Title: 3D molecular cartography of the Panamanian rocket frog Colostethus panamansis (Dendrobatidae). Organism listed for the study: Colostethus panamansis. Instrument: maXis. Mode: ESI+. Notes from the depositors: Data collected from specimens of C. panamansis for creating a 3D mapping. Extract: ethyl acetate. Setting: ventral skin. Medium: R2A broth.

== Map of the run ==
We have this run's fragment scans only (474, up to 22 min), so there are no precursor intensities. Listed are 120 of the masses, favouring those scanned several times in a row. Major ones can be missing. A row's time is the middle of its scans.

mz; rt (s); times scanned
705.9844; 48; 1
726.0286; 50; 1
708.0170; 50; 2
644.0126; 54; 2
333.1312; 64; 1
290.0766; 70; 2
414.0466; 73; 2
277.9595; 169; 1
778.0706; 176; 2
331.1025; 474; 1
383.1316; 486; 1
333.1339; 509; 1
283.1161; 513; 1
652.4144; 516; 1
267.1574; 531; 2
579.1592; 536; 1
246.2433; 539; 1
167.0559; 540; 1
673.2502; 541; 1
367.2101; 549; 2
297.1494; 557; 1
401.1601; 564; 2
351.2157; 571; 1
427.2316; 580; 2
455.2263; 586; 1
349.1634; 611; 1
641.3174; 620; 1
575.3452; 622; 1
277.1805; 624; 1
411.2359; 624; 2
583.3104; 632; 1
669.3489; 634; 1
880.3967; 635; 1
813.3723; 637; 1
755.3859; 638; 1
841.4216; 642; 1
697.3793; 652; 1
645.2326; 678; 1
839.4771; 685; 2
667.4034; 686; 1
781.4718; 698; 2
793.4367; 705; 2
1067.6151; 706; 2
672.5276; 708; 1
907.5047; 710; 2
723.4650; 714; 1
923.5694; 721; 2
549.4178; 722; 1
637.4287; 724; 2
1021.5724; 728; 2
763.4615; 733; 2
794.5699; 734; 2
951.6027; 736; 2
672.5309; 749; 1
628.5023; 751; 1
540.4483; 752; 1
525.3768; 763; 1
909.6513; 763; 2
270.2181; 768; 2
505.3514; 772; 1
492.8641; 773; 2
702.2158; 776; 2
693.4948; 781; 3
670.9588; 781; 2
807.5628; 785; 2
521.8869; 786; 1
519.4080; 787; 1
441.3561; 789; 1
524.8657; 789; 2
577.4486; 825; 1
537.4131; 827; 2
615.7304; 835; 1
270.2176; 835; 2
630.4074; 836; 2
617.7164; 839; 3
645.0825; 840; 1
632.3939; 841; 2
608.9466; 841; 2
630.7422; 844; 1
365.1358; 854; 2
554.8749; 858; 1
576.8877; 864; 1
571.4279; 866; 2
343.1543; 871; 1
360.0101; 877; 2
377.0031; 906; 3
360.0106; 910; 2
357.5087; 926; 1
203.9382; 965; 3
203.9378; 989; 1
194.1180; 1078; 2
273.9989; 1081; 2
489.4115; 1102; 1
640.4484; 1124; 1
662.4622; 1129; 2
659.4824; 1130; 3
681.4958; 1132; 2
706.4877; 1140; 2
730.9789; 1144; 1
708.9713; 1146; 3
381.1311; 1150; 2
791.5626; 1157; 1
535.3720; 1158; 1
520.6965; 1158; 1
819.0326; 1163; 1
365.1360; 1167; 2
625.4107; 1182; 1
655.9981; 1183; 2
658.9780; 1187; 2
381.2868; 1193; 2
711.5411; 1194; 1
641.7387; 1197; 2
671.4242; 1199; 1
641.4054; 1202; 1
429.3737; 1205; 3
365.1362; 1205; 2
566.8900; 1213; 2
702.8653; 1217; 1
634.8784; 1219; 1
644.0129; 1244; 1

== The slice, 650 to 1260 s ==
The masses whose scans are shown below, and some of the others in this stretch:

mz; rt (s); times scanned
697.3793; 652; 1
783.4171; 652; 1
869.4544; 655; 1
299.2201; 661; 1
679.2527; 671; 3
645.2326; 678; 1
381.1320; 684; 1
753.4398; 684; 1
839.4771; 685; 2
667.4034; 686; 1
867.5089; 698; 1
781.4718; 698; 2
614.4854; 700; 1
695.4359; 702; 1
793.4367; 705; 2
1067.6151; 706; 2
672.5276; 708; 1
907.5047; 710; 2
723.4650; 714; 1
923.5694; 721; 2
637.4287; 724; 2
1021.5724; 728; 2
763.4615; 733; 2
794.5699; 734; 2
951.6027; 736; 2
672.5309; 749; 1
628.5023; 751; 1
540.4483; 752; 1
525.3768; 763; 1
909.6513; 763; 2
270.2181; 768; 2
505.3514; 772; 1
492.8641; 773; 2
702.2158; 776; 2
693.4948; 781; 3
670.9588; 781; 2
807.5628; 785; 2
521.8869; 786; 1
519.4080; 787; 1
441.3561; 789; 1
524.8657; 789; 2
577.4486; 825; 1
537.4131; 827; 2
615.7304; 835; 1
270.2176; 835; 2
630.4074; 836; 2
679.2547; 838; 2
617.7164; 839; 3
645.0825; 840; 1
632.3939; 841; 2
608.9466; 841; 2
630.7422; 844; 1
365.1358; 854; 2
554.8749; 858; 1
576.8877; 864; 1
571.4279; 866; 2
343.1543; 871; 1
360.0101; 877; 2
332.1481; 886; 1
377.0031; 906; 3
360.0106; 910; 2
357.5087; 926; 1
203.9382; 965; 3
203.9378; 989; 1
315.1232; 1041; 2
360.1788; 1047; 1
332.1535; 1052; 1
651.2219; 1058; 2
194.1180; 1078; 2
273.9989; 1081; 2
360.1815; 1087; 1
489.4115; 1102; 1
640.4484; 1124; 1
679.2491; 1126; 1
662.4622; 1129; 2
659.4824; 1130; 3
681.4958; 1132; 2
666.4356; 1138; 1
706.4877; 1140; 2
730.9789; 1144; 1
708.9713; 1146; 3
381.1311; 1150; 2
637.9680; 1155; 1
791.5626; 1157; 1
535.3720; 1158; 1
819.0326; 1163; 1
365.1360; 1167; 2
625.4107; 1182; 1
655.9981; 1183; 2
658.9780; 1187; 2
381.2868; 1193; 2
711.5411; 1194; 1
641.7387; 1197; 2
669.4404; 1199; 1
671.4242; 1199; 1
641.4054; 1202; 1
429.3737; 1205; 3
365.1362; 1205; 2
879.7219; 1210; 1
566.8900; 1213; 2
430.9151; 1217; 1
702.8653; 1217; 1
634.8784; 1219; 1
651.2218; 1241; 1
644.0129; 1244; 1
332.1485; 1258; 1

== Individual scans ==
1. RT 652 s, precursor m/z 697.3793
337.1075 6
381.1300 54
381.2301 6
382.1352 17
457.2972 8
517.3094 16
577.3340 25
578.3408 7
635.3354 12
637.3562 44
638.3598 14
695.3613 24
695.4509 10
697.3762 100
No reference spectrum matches. Formula: undetermined. Neutral losses: C2H4O2 to 637.3562.

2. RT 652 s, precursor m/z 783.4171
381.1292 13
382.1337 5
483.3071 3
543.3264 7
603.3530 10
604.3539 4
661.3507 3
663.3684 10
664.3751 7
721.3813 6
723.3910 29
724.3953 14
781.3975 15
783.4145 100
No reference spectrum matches. Formula: undetermined. Neutral losses: C2H4O2 to 723.3910, C6H12O6 to 603.3530.

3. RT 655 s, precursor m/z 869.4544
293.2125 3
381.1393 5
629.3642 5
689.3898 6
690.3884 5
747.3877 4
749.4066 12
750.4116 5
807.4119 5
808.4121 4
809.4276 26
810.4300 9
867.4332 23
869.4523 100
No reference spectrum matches. Formula: undetermined. Neutral losses: C2H4O2 to 809.4276, C6H12O6 to 689.3898.

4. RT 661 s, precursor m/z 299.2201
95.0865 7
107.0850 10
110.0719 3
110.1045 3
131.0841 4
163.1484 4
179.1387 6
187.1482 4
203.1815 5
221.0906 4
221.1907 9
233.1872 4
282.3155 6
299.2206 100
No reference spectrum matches. Formula: undetermined. Fragments with one fitting formula: 95.0865 C7H11+.

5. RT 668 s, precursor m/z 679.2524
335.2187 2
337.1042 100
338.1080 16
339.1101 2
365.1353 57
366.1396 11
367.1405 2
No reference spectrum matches. Ranked ion formulas (unconfirmed): C40H39O10+ 0.13.

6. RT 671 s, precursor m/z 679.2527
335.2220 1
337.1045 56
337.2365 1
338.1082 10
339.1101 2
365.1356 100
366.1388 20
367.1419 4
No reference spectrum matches. Ranked ion formulas (unconfirmed): C40H39O10+ 0.14.

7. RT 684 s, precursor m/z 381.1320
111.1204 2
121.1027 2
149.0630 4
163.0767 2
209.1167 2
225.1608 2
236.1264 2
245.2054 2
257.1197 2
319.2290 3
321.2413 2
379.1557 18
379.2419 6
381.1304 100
Tentative composition C17H21N2O8+. This spectrum alone may not be enough to confirm it.

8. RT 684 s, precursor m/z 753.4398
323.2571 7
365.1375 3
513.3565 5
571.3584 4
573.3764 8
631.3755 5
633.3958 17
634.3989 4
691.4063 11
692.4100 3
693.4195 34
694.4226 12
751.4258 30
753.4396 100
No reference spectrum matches. Ranked ion formulas (unconfirmed): C40H65O13+ 0.17. Neutral losses: C2H4O2 to 693.4195, C6H12O6 to 573.3764.

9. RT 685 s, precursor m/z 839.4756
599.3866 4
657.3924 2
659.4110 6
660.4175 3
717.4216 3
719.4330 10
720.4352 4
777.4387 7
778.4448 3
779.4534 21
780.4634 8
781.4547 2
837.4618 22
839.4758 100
Tentative composition C42H72NaO15+. Confidence 0.63.
Peak assignments: 599.3866 C34H56NaO7+; 659.4110 C36H60NaO9+; 779.4534 C40H68NaO13+ (C2H4O2 lost); 839.4758 C42H72NaO15+ (precursor)

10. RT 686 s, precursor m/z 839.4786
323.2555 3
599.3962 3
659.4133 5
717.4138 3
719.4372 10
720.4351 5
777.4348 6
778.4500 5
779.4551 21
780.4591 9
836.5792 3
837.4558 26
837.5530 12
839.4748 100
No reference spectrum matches. Formula: undetermined. Neutral losses: C2H4O2 to 779.4551, C6H12O6 to 659.4133.

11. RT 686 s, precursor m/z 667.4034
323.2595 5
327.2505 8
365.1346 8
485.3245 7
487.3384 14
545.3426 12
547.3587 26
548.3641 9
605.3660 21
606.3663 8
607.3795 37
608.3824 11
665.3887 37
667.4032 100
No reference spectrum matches. Formula: undetermined. Neutral losses: C2H4O2 to 607.3795, C6H12O6 to 487.3384.

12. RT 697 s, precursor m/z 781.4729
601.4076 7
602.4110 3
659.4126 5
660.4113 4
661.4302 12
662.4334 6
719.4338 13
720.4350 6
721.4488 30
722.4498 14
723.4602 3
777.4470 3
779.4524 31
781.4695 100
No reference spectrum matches. Formula: undetermined. Neutral losses: C2H4O2 to 721.4488, C6H12O6 to 601.4076.

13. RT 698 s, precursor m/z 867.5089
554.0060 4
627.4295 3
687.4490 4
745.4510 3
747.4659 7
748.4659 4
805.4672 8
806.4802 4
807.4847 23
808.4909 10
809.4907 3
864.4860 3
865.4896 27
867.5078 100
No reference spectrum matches. Formula: undetermined. Neutral losses: C2H4O2 to 807.4847, C6H12O6 to 687.4490.

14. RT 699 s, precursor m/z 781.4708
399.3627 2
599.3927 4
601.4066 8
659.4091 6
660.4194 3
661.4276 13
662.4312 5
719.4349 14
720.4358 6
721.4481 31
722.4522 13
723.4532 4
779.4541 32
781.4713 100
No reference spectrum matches. Formula: undetermined. Neutral losses: C2H4O2 to 721.4481, C6H12O6 to 601.4066.

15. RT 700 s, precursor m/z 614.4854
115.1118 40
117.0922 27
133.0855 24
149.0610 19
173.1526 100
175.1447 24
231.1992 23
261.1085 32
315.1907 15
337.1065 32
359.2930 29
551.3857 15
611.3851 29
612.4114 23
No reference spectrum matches. Formula: undetermined.

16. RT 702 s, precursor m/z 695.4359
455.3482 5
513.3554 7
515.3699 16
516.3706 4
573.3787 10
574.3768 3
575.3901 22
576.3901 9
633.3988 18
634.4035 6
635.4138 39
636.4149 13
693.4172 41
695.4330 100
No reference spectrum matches. Formula: undetermined. Neutral losses: C2H4O2 to 635.4138, C6H12O6 to 515.3699.

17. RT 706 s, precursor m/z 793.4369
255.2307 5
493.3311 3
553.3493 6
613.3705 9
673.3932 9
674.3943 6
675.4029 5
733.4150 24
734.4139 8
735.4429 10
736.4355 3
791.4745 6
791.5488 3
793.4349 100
Tentative composition C40H66NaO14+. Confidence 0.58.
Peak assignments: 255.2307 C16H31O2+; 493.3311 C30H46NaO4+; 553.3493 C32H50NaO6+; 613.3705 C34H54NaO8+; 793.4349 C40H66NaO14+ (precursor)

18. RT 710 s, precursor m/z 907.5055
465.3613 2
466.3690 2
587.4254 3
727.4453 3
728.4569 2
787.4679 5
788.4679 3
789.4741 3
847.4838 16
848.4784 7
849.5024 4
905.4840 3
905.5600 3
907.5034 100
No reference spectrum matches. Formula: undetermined. Neutral losses: C2H4O2 to 847.4838, C6H12O6 to 727.4453.

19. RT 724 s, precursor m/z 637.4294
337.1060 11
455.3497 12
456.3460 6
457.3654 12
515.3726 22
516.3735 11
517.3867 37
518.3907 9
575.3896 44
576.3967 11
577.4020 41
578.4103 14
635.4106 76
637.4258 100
Tentative composition C34H62NaO9+. Confidence 0.69.
Peak assignments: 455.3497 C28H48NaO3+; 457.3654 C28H50NaO3+; 577.4020 C32H58NaO7+ (C2H4O2 lost); 637.4258 C34H62NaO9+ (precursor)

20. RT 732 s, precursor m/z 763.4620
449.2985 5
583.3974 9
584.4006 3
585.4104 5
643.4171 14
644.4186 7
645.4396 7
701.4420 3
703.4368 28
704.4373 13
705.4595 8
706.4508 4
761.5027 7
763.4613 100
Tentative composition C40H68NaO12+. Confidence 0.58.
Peak assignments: 449.2985 C28H42NaO3+; 583.3974 C34H56NaO6+; 703.4368 C38H64NaO10+ (C2H4O2 lost); 763.4613 C40H68NaO12+ (precursor)

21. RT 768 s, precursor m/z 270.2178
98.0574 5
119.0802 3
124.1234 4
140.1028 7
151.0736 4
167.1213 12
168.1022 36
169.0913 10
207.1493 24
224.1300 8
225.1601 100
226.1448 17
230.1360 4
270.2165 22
Tentative composition C14H28N3O2+. Confidence 0.86.
Peak assignments: 168.1022 C9H14NO2+; 207.1493 C12H19N2O+; 225.1601 C12H21N2O2+ (C2H7N lost); 270.2165 C14H28N3O2+ (precursor)

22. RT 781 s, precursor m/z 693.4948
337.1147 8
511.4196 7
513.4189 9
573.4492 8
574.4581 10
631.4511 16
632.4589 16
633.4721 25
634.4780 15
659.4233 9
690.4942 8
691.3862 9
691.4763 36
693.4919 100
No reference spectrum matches. Ranked ion formulas (unconfirmed): C40H69O9+ 0.20. Neutral losses: C2H4O2 to 633.4721.

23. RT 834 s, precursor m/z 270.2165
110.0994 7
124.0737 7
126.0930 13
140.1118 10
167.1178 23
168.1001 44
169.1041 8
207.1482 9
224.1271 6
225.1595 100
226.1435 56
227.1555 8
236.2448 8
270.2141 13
Tentative composition C14H28N3O2+. Confidence 0.86.
Peak assignments: 126.0930 C7H12NO+; 167.1178 C9H15N2O+; 168.1001 C9H14NO2+; 207.1482 C12H19N2O+; 225.1595 C12H21N2O2+ (C2H7N lost)

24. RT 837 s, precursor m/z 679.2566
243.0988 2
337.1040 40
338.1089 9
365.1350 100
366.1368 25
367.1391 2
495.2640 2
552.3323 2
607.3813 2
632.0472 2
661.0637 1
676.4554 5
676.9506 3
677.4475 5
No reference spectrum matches. Ranked ion formulas (unconfirmed): C33H43O15+ 0.32; C31H44NaO15+ 0.13; C40H39O10+ 0.12.

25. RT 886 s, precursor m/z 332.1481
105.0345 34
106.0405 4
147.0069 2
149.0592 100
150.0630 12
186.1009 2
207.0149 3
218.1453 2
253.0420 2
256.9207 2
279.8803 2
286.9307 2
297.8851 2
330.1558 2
Likely Diethylene glycol dibenzoate, O=C(OCCOCCOC(=O)c1ccccc1)c1ccccc1 or a close isomer (C18H18O5, [M+NH4]+). Confidence 0.87.
Peak assignments: 105.0345 C7H5O+; 149.0592 C9H9O2+
Possible structures for C18H18O5 [M+NH4]+ (probability): Diethylene glycol dibenzoate, O=C(OCCOCCOC(=O)c1ccccc1)c1ccccc1 (0.48); not listed (0.52)

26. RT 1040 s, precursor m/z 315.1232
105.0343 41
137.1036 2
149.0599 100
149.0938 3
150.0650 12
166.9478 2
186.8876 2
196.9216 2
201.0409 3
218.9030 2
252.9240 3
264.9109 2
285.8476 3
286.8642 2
Likely Diethylene glycol dibenzoate, O=C(OCCOCCOC(=O)c1ccccc1)c1ccccc1 (C18H18O5, [M+H]+). This scan alone may not settle the call. Confidence 0.80.
Peak assignments: 105.0343 C7H5O+ benzoyl; 149.0599 C9H9O2+
Possible structures for C18H18O5 [M+H]+ (probability): Diethylene glycol dibenzoate, O=C(OCCOCCOC(=O)c1ccccc1)c1ccccc1 (0.80); not listed (0.20)

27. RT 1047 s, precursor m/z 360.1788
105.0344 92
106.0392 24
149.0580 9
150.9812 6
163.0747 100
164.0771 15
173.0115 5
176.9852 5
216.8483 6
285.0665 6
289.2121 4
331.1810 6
Likely Di(propylene glycol) dibenzoate, CC(COCC(C)OC(=O)c1ccccc1)OC(=O)c1ccccc1 or a close isomer (C20H22O5, [M+NH4]+). Confidence 0.81. Class: Benzene and substituted derivatives.
Peak assignments: 105.0344 C7H5O+; 149.0580 C9H9O2+; 163.0747 C10H11O2+
Possible structures for C20H22O5 [M+NH4]+ (probability): Di(propylene glycol) dibenzoate, CC(COCC(C)OC(=O)c1ccccc1)OC(=O)c1ccccc1 (0.33); 2-(2-benzoyloxypropoxy)propyl benzoate, CC(COC(=O)c1ccccc1)OCC(C)OC(=O)c1ccccc1 (0.14); 2-(1-benzoyloxypropan-2-yloxy)propyl benzoate, CC(COC(=O)c1ccccc1)OC(C)COC(=O)c1ccccc1 (0.06); 3-(3-benzoyloxypropoxy)propyl benzoate, O=C(OCCCOCCCOC(=O)c1ccccc1)c1ccccc1 (0.04); not listed (0.43)

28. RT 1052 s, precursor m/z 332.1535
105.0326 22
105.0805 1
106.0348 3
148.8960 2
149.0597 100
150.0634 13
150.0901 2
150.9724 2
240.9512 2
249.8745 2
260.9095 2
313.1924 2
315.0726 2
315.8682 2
Tentative composition C18H22NO5+. This ion alone may not settle the call. Confidence 0.81.
Peak assignments: 105.0326 C7H5O+; 149.0597 C9H9O2+

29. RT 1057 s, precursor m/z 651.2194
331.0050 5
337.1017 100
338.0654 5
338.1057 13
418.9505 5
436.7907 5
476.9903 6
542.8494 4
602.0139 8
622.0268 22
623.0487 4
Tentative composition C36H36NaO10+. Confidence 0.59.

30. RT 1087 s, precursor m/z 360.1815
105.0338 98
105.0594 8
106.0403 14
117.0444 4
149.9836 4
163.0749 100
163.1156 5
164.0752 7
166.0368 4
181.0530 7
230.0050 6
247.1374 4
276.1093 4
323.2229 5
Likely Di(propylene glycol) dibenzoate, CC(COCC(C)OC(=O)c1ccccc1)OC(=O)c1ccccc1 or a close isomer (C20H22O5, [M+NH4]+). Confidence 0.79.
Peak assignments: 105.0338 C7H5O+; 163.0749 C10H11O2+
Possible structures for C20H22O5 [M+NH4]+ (probability): Di(propylene glycol) dibenzoate, CC(COCC(C)OC(=O)c1ccccc1)OC(=O)c1ccccc1 (0.33); 2-(2-benzoyloxypropoxy)propyl benzoate, CC(COC(=O)c1ccccc1)OCC(C)OC(=O)c1ccccc1 (0.14); 2-(1-benzoyloxypropan-2-yloxy)propyl benzoate, CC(COC(=O)c1ccccc1)OC(C)COC(=O)c1ccccc1 (0.06); 3-(3-benzoyloxypropoxy)propyl benzoate, O=C(OCCCOCCCOC(=O)c1ccccc1)c1ccccc1 (0.04); not listed (0.43)

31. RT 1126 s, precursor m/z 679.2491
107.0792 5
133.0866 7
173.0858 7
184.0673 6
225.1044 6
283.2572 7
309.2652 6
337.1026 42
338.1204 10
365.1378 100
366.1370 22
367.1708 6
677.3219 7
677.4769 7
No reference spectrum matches. Formula: undetermined.

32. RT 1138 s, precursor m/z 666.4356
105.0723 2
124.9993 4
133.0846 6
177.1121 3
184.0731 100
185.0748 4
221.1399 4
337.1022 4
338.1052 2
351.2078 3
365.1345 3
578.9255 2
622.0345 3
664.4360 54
Tentative composition C33H65NO10P+. Confidence 0.52.
Peak assignments: 133.0846 C6H13O3+; 184.0731 C5H15NO4P+

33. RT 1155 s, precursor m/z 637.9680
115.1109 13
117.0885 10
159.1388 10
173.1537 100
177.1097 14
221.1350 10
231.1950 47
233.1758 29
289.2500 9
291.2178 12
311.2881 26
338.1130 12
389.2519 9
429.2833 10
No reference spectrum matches. Formula: undetermined.

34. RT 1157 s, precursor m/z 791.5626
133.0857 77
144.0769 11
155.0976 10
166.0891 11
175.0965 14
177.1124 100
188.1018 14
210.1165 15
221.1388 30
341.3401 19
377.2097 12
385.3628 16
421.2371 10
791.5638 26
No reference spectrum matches. Formula: undetermined.

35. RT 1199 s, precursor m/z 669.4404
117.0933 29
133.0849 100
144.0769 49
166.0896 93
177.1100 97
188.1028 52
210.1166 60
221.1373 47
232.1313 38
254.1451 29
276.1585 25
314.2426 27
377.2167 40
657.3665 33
Tentative composition C35H67NaO8P+. This ion alone may not settle the call. Confidence 0.59.

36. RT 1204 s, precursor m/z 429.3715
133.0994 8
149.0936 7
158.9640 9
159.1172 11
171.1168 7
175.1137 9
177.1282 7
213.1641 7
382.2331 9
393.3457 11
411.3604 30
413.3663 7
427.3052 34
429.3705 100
Tentative composition C29H49O2+.

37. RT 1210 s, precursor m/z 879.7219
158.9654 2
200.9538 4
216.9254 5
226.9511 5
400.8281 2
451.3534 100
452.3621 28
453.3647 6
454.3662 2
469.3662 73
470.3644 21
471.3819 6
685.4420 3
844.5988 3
Tentative composition C58H96NaO4+. Confidence 0.88. Class: Steroids and steroid derivatives.

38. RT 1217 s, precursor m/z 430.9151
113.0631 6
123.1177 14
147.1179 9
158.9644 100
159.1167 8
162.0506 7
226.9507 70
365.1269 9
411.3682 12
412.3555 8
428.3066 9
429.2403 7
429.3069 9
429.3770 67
Likely salt cluster ion. This scan alone may not settle the call. Confidence 0.68.

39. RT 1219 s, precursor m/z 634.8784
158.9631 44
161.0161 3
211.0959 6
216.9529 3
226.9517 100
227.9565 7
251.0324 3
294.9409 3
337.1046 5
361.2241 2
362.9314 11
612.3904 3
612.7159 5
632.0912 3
Likely salt cluster ion. Confidence 0.80.

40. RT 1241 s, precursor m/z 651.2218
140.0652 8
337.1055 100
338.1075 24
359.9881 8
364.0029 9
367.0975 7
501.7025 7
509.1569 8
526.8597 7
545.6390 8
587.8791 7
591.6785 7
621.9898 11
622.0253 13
[2M+Na]+ of C18H18O5; a weak lead is Diethylene glycol dibenzoate, O=C(OCCOCCOC(=O)c1ccccc1)c1ccccc1 or something close to it. This ion alone may not settle the call. Confidence 0.56.

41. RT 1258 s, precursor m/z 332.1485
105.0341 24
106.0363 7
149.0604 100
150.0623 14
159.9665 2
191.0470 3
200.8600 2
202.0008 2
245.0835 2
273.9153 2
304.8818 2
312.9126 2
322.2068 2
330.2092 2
Tentatively Diethylene glycol dibenzoate, O=C(OCCOCCOC(=O)c1ccccc1)c1ccccc1 (C18H18O5, [M+NH4]+). This ion alone may not settle the call. Confidence 0.50.
Peak assignments: 105.0341 C7H5O+; 149.0604 C9H9O2+

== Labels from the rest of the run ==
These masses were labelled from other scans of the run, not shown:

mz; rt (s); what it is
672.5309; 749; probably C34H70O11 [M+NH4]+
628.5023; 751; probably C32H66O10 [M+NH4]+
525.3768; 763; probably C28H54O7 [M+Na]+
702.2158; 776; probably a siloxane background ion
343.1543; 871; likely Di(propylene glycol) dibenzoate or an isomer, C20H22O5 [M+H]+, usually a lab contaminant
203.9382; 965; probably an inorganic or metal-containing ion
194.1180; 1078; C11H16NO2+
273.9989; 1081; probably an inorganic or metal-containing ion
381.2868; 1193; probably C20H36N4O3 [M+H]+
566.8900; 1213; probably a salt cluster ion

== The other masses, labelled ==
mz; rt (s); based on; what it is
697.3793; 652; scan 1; no label
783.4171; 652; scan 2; no label
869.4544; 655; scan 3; no label
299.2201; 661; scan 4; no label
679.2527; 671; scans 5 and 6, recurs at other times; no label (perhaps background, or a peak's tail)
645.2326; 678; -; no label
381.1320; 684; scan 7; tentatively C17H21N2O8+
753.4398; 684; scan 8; no label
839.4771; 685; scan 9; tentatively C42H72NaO15+
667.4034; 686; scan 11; no label
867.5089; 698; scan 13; no label
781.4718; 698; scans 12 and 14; no label
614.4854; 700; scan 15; no label
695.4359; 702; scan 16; no label
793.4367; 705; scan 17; tentatively C40H66NaO14+
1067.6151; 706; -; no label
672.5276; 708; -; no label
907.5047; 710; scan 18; no label
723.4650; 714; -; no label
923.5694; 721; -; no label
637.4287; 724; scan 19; tentatively C34H62NaO9+
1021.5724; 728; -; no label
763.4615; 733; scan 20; tentatively C40H68NaO12+
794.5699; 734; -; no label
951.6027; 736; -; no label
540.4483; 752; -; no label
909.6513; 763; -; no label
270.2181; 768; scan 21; tentatively C14H28N3O2+
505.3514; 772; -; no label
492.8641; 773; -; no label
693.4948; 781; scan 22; no label
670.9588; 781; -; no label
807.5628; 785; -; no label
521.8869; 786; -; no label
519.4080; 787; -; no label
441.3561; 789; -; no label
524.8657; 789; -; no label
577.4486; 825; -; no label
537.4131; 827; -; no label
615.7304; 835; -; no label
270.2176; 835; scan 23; tentatively C14H28N3O2+
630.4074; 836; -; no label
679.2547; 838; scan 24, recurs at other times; no label (perhaps background, or a peak's tail)
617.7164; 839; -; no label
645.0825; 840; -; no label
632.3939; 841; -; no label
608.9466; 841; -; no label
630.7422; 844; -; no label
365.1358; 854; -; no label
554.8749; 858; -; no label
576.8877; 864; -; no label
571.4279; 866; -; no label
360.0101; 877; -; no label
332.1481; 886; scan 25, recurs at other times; likely Diethylene glycol dibenzoate or an isomer, C18H18O5 [M+NH4]+, usually a lab contaminant (perhaps background, or a peak's tail)
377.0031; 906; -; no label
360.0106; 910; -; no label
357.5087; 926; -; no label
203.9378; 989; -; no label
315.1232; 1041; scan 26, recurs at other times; likely Diethylene glycol dibenzoate, C18H18O5 [M+H]+, usually a lab contaminant (perhaps background, or a peak's tail)
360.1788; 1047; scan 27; likely Di(propylene glycol) dibenzoate or an isomer, C20H22O5 [M+NH4]+, usually a lab contaminant
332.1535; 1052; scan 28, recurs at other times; tentatively C18H22NO5+ (perhaps background, or a peak's tail)
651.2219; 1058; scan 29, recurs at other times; tentatively C36H36NaO10+ (perhaps background, or a peak's tail)
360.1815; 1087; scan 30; likely Di(propylene glycol) dibenzoate or an isomer, C20H22O5 [M+NH4]+, usually a lab contaminant
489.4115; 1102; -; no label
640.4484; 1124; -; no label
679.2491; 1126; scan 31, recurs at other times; no label (perhaps background, or a peak's tail)
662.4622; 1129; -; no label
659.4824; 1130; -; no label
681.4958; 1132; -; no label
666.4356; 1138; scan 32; tentatively C33H65NO10P+
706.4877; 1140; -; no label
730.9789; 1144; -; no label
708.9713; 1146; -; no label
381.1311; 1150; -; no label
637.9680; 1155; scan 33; no label
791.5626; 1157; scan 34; no label
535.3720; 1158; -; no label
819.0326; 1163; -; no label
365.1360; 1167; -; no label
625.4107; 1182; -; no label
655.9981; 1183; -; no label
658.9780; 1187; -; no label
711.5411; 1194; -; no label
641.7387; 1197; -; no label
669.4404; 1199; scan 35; tentatively C35H67NaO8P+
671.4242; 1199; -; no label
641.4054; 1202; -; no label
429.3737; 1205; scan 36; tentatively C29H49O2+
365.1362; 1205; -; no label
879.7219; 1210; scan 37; tentatively C58H96NaO4+
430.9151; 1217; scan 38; probably a salt cluster ion
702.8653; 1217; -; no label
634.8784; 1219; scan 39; probably a salt cluster ion
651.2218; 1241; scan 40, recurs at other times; tentatively Diethylene glycol dibenzoate or an isomer, C18H18O5 [2M+Na]+, usually a lab contaminant (perhaps background, or a peak's tail)
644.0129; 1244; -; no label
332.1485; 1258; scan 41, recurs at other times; tentatively Diethylene glycol dibenzoate, C18H18O5 [M+NH4]+, usually a lab contaminant (perhaps background, or a peak's tail)